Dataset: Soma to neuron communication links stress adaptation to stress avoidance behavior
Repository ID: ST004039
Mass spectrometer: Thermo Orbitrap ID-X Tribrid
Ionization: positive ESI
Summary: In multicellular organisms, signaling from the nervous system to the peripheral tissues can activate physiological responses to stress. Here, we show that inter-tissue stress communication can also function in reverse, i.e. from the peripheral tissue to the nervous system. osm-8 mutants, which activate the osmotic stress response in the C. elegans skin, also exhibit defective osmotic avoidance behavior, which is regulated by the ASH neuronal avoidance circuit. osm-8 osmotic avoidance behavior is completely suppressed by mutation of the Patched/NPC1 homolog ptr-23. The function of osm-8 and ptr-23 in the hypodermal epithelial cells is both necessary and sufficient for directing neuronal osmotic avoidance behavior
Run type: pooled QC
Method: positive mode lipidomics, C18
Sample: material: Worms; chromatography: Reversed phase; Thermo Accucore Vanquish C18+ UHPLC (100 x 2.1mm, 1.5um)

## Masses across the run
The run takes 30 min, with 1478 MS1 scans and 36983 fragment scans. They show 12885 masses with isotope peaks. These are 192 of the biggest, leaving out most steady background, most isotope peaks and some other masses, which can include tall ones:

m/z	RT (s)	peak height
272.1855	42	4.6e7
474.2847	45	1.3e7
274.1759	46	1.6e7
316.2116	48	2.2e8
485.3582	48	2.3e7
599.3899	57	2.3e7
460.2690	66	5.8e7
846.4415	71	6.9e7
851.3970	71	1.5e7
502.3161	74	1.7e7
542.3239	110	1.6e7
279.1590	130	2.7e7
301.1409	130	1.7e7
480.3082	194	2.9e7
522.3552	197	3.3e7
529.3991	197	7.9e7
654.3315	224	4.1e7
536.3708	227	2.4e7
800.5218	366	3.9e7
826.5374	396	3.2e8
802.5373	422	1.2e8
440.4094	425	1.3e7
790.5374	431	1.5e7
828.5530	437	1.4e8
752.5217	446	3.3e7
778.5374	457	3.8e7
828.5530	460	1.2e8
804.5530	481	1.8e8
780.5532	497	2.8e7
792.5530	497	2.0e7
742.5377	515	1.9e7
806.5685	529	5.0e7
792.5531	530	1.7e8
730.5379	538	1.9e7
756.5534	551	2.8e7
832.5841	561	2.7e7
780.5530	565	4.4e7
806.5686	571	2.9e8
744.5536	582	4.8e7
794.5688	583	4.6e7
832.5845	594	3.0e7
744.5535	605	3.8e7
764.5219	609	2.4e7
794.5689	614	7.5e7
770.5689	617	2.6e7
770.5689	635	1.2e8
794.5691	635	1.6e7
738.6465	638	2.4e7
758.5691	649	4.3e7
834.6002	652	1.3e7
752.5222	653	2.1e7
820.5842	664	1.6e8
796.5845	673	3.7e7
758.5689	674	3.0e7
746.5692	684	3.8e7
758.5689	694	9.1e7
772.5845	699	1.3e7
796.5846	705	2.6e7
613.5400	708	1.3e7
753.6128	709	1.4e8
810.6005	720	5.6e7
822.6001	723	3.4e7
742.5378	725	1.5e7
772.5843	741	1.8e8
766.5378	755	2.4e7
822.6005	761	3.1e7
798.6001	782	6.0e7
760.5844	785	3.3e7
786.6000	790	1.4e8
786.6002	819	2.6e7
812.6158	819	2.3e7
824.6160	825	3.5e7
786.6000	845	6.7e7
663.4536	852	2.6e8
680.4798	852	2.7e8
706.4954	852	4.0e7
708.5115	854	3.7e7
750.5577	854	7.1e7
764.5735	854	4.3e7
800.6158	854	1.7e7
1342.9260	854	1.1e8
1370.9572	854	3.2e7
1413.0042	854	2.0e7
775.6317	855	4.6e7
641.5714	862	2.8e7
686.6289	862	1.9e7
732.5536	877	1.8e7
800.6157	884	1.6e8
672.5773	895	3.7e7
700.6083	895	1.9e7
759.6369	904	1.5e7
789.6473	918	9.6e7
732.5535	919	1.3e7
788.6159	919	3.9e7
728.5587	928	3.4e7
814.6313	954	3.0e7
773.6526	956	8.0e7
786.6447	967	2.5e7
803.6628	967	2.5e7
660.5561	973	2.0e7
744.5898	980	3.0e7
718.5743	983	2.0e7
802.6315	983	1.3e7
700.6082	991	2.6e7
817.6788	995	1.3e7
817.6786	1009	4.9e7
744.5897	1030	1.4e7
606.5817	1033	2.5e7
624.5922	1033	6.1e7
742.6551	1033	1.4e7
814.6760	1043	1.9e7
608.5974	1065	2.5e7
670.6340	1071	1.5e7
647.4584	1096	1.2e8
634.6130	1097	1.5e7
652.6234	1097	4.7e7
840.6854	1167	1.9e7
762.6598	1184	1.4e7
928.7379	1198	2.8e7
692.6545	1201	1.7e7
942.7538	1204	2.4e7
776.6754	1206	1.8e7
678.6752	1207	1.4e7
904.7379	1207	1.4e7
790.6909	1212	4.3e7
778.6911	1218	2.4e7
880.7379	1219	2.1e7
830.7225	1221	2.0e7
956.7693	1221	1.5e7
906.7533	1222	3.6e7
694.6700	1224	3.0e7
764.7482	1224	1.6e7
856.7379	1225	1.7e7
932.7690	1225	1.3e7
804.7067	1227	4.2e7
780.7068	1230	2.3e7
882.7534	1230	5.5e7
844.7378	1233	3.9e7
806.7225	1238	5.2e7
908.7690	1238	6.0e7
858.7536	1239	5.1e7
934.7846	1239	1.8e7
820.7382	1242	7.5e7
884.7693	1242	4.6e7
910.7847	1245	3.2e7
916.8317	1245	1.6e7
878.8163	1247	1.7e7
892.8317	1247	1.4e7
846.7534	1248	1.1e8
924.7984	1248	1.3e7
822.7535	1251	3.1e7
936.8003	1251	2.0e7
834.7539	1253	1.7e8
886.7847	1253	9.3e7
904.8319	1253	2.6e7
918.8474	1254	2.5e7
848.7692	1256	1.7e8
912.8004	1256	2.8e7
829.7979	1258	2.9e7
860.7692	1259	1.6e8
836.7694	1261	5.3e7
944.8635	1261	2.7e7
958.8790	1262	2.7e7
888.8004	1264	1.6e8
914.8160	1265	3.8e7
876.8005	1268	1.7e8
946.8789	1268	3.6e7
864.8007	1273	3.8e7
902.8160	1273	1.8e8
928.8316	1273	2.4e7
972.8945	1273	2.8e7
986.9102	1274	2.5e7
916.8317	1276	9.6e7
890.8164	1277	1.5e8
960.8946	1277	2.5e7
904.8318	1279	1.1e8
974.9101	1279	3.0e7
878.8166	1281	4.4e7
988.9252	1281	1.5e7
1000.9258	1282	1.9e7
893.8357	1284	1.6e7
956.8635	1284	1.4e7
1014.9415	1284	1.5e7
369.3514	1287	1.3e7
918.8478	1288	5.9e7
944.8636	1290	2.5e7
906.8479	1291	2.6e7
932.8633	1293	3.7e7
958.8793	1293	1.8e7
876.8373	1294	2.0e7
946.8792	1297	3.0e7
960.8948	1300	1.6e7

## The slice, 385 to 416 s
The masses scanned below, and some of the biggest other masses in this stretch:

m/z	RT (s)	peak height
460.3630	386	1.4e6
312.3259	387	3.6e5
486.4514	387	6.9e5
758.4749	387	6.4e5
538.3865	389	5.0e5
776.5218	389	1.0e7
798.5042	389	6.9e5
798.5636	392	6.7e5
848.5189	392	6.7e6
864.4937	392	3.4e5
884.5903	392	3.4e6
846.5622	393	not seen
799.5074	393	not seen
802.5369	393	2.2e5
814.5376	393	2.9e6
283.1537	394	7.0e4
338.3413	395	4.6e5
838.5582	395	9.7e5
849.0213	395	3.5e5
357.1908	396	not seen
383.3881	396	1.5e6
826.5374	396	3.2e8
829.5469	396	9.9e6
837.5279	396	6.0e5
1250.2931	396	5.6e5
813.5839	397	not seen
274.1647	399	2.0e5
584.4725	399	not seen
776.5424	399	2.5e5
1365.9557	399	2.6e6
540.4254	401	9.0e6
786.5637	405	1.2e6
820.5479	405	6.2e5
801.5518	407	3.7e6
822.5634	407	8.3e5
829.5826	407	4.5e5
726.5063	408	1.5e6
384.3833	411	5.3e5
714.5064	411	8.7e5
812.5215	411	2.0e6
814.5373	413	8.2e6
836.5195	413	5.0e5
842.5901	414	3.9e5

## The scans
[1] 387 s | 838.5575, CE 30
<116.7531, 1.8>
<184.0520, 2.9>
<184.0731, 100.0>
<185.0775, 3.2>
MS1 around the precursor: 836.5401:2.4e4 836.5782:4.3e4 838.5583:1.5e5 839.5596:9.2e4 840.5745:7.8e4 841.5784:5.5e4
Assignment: Tentative composition C44H82NNaO10P+. (p = 0.87) Class: Glycerophospholipids. This ion alone may not settle the call.

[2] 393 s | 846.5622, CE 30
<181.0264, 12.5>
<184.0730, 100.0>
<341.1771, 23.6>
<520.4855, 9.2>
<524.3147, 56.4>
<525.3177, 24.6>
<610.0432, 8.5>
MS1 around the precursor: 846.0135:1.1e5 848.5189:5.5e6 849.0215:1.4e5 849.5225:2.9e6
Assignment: Likely the lipid PC 40:8;O (C48H80NO9P, [M+H]+). (p = 0.85).
Peak formulas, by exact mass: 341.1771 C24H23NO+•; 184.0730 C5H15NO4P+; 181.0264 C5H10O5P+

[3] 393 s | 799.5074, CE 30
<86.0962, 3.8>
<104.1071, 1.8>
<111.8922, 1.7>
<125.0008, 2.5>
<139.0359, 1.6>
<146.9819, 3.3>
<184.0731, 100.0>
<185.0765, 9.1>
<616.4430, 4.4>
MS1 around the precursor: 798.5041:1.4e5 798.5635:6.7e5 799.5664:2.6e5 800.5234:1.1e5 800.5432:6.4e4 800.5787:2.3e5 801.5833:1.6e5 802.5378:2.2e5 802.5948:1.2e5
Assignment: Ion formula C44H74NNaO8P+; adduct and structure open. (p = 0.95) Class: Glycerophospholipids. What was isolated is the M+1 isotope of that ion.

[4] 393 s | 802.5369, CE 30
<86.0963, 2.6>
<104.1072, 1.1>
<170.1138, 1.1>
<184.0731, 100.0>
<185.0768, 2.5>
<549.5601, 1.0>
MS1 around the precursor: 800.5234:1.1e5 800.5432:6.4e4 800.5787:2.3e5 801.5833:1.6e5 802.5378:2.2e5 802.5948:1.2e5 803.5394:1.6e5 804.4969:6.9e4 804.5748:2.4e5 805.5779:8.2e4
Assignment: Tentative composition C44H78NNaO8P+. (p = 0.87) Class: Glycerophospholipids.

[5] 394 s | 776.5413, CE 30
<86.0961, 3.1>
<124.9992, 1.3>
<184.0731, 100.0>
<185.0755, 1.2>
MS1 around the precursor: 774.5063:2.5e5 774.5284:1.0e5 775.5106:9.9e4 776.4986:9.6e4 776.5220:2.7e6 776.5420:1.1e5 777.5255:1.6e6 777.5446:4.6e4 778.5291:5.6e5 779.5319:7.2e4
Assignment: Tentatively the lipid PS 35:1 (C41H78NO10P, [M+H]+). (p = 0.68) The spectrum may be mixed.
Peak formulas, by exact mass: 184.0731 C5H15NO4P+

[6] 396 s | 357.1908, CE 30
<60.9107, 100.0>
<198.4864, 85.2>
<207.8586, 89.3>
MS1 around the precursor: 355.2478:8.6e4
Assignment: Tentative composition C18H29O7+. This ion alone may not settle the call. Much of the strong signal is not assigned to this ion.

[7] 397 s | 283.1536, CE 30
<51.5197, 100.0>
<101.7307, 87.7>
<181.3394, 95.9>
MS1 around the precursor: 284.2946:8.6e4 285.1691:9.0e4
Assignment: Tentative composition C15H23O5+. Possibly formed in the source. Much of the strong signal is not assigned to this ion.

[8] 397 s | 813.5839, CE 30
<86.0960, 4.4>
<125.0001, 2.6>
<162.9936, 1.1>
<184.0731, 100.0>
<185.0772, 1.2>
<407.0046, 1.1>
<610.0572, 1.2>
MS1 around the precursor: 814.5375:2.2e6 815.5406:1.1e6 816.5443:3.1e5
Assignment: Tentative composition C45H83NO9P+.

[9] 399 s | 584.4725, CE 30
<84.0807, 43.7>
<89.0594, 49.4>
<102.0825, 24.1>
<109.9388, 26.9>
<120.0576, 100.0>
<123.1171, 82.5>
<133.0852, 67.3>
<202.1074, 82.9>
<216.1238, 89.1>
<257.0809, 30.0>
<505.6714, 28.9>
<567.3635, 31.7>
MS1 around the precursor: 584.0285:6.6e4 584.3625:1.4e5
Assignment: Low-mass fragments fit 133.0852 C6H13O3+, 89.0594 C4H9O2+, 84.0807 C5H10N+. Possible markers: 133.0852 (polyethylene glycol unit), 89.0594 (polyethylene glycol unit), 84.0807 (lysine or pipecolate immonium).

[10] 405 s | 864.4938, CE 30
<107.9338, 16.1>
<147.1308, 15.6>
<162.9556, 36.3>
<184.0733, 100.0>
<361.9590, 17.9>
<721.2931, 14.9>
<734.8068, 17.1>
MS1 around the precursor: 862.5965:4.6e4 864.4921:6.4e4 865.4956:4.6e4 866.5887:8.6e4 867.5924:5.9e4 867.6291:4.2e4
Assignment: [M+K]+ of PC 40:10, C48H76NO8P. This ion alone may not settle the call. (p = 0.91).
Peak formulas, by exact mass: 361.9590 C13H8KO8P+•; 162.9556 C2H5KO4P+

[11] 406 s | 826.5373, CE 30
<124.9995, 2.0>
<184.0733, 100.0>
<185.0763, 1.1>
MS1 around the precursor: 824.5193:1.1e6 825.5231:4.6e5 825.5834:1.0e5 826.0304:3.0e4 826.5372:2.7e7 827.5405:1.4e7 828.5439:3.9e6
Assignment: Appears at about the same time as scan 10, and the two masses fit one molecule, C48H76NO8P, as [M+K]+ there and [M+H]+ here. [M+H]+ of PC 40:10, C48H76NO8P. (p = 0.99).
Peak formulas, by exact mass: 184.0733 C5H15NO4P+

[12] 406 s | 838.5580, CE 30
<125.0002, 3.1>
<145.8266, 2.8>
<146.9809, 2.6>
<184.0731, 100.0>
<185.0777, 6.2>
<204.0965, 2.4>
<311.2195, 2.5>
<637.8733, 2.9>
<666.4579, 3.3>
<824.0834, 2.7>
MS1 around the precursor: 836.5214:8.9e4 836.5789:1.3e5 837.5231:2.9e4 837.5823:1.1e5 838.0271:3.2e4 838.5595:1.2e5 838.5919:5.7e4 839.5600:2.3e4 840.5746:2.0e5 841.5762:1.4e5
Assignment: Ion formula C46H81NO10P+; adduct and structure open. (p = 0.97). Class: Glycerophospholipids.
Peak formulas, by exact mass: 184.0731 C5H15NO4P+

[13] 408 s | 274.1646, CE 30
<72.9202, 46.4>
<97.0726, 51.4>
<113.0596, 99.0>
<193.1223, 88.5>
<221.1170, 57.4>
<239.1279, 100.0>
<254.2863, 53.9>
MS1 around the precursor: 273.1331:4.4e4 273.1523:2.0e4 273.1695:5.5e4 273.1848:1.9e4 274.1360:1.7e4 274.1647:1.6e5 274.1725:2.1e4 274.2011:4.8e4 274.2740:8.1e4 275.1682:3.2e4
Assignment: Ion C13H24NO5+, likely [M+NH4]+ of C13H20O5; structure open. (p = 0.92).
Peak formulas, by exact mass: 239.1279 C13H19O4+ loss of H2O + NH3; 221.1170 C13H17O3+ loss of 2 H2O + NH3; 193.1223 C12H17O2+; 113.0596 C6H9O2+

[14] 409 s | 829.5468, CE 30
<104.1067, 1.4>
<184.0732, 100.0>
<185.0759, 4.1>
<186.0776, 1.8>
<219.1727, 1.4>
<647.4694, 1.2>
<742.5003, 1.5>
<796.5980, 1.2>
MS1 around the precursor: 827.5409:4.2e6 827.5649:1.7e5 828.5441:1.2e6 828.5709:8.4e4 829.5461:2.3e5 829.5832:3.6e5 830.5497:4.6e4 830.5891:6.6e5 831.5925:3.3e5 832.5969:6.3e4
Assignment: Ion formula C47H78N2O8P+; adduct and structure open. This ion alone may not settle the call. (p = 0.92).
Peak formulas, by exact mass: 184.0732 C5H15NO4P+

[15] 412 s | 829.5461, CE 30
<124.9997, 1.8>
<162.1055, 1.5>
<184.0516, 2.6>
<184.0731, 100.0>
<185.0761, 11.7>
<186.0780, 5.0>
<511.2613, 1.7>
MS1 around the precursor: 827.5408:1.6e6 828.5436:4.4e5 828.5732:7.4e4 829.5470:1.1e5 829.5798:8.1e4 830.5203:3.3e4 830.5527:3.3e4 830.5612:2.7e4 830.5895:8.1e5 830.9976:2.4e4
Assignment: Ion formula C45H79N2NaO8P+; adduct and structure open. This ion alone may not settle the call. (p = 0.96)

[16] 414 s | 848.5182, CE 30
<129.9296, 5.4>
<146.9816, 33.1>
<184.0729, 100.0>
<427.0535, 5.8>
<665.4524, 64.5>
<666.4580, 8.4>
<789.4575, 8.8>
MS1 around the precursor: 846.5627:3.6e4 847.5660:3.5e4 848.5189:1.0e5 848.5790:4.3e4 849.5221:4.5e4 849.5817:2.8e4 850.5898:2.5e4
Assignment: Appears at about the same time as scan 10, and the two masses fit one molecule, C48H76NO8P, as [M+K]+ there and [M+Na]+ here. So this ion is probably C48H76NNaO8P+.
Peak formulas, by exact mass: 146.9816 C2H5NaO4P+

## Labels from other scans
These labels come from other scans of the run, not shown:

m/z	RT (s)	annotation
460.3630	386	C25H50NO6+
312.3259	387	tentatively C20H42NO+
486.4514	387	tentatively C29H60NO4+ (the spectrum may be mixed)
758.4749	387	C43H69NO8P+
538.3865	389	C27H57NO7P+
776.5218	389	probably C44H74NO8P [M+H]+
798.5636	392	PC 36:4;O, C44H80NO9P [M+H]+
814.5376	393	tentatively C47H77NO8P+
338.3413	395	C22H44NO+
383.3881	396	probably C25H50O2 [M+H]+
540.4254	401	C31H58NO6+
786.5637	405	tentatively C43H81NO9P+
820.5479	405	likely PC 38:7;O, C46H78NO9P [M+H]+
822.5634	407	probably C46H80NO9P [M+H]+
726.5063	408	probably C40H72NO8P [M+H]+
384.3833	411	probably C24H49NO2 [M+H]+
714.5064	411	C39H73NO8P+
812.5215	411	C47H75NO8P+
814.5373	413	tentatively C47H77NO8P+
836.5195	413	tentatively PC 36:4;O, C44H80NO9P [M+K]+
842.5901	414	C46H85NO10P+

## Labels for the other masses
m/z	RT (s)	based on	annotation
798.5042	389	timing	probably [M+Na]+ of the molecule that gives 776.5218 (C44H74NO8P)
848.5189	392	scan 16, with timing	probably [M+Na]+ of the molecule that gives 864.4937 (likely PC 40:10)
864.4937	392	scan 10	likely PC 40:10, C48H76NO8P [M+K]+
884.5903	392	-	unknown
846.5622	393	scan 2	likely PC 40:8;O, C48H80NO9P [M+H]+ (not in the survey scan, so doubtful)
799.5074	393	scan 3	perhaps an isotope peak of C44H74NNaO8P+ (not in the survey scan, so doubtful)
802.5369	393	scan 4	tentatively C44H78NNaO8P+
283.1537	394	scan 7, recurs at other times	tentatively C15H23O5+ (the spectrum may be mixed) (perhaps background, or a peak's tail)
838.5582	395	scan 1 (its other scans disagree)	tentatively C44H82NNaO10P+
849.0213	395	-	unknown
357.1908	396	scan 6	tentatively C18H29O7+ (the spectrum may be mixed) (not in the survey scan, so doubtful)
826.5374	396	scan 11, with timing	probably [M+H]+ of the molecule that gives 864.4937 (likely PC 40:10)
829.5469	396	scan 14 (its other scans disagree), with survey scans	probably an isotope peak of 826.5374, and not the ion that its scan alone suggests
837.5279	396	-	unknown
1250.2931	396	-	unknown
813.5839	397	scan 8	perhaps an isotope peak of C45H83NO9P+ (not in the survey scan, so doubtful)
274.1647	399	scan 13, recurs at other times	probably C13H20O5 [M+NH4]+ (perhaps background, or a peak's tail)
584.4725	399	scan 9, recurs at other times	unknown (perhaps background, or a peak's tail)
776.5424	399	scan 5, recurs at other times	tentatively PS 35:1, C41H78NO10P [M+H]+ (the spectrum may be mixed) (perhaps background, or a peak's tail)
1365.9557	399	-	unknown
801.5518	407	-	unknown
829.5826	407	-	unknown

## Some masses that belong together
- At 389 s, 2 masses probably come from one molecule, C44H74NO8P: 776.5218 [M+H]+ and 798.5042 [M+Na]+.
- At 392 s, 3 masses probably come from one molecule, likely PC 40:10 (C48H76NO8P): 864.4937 [M+K]+, 826.5374 [M+H]+ and 848.5189 [M+Na]+.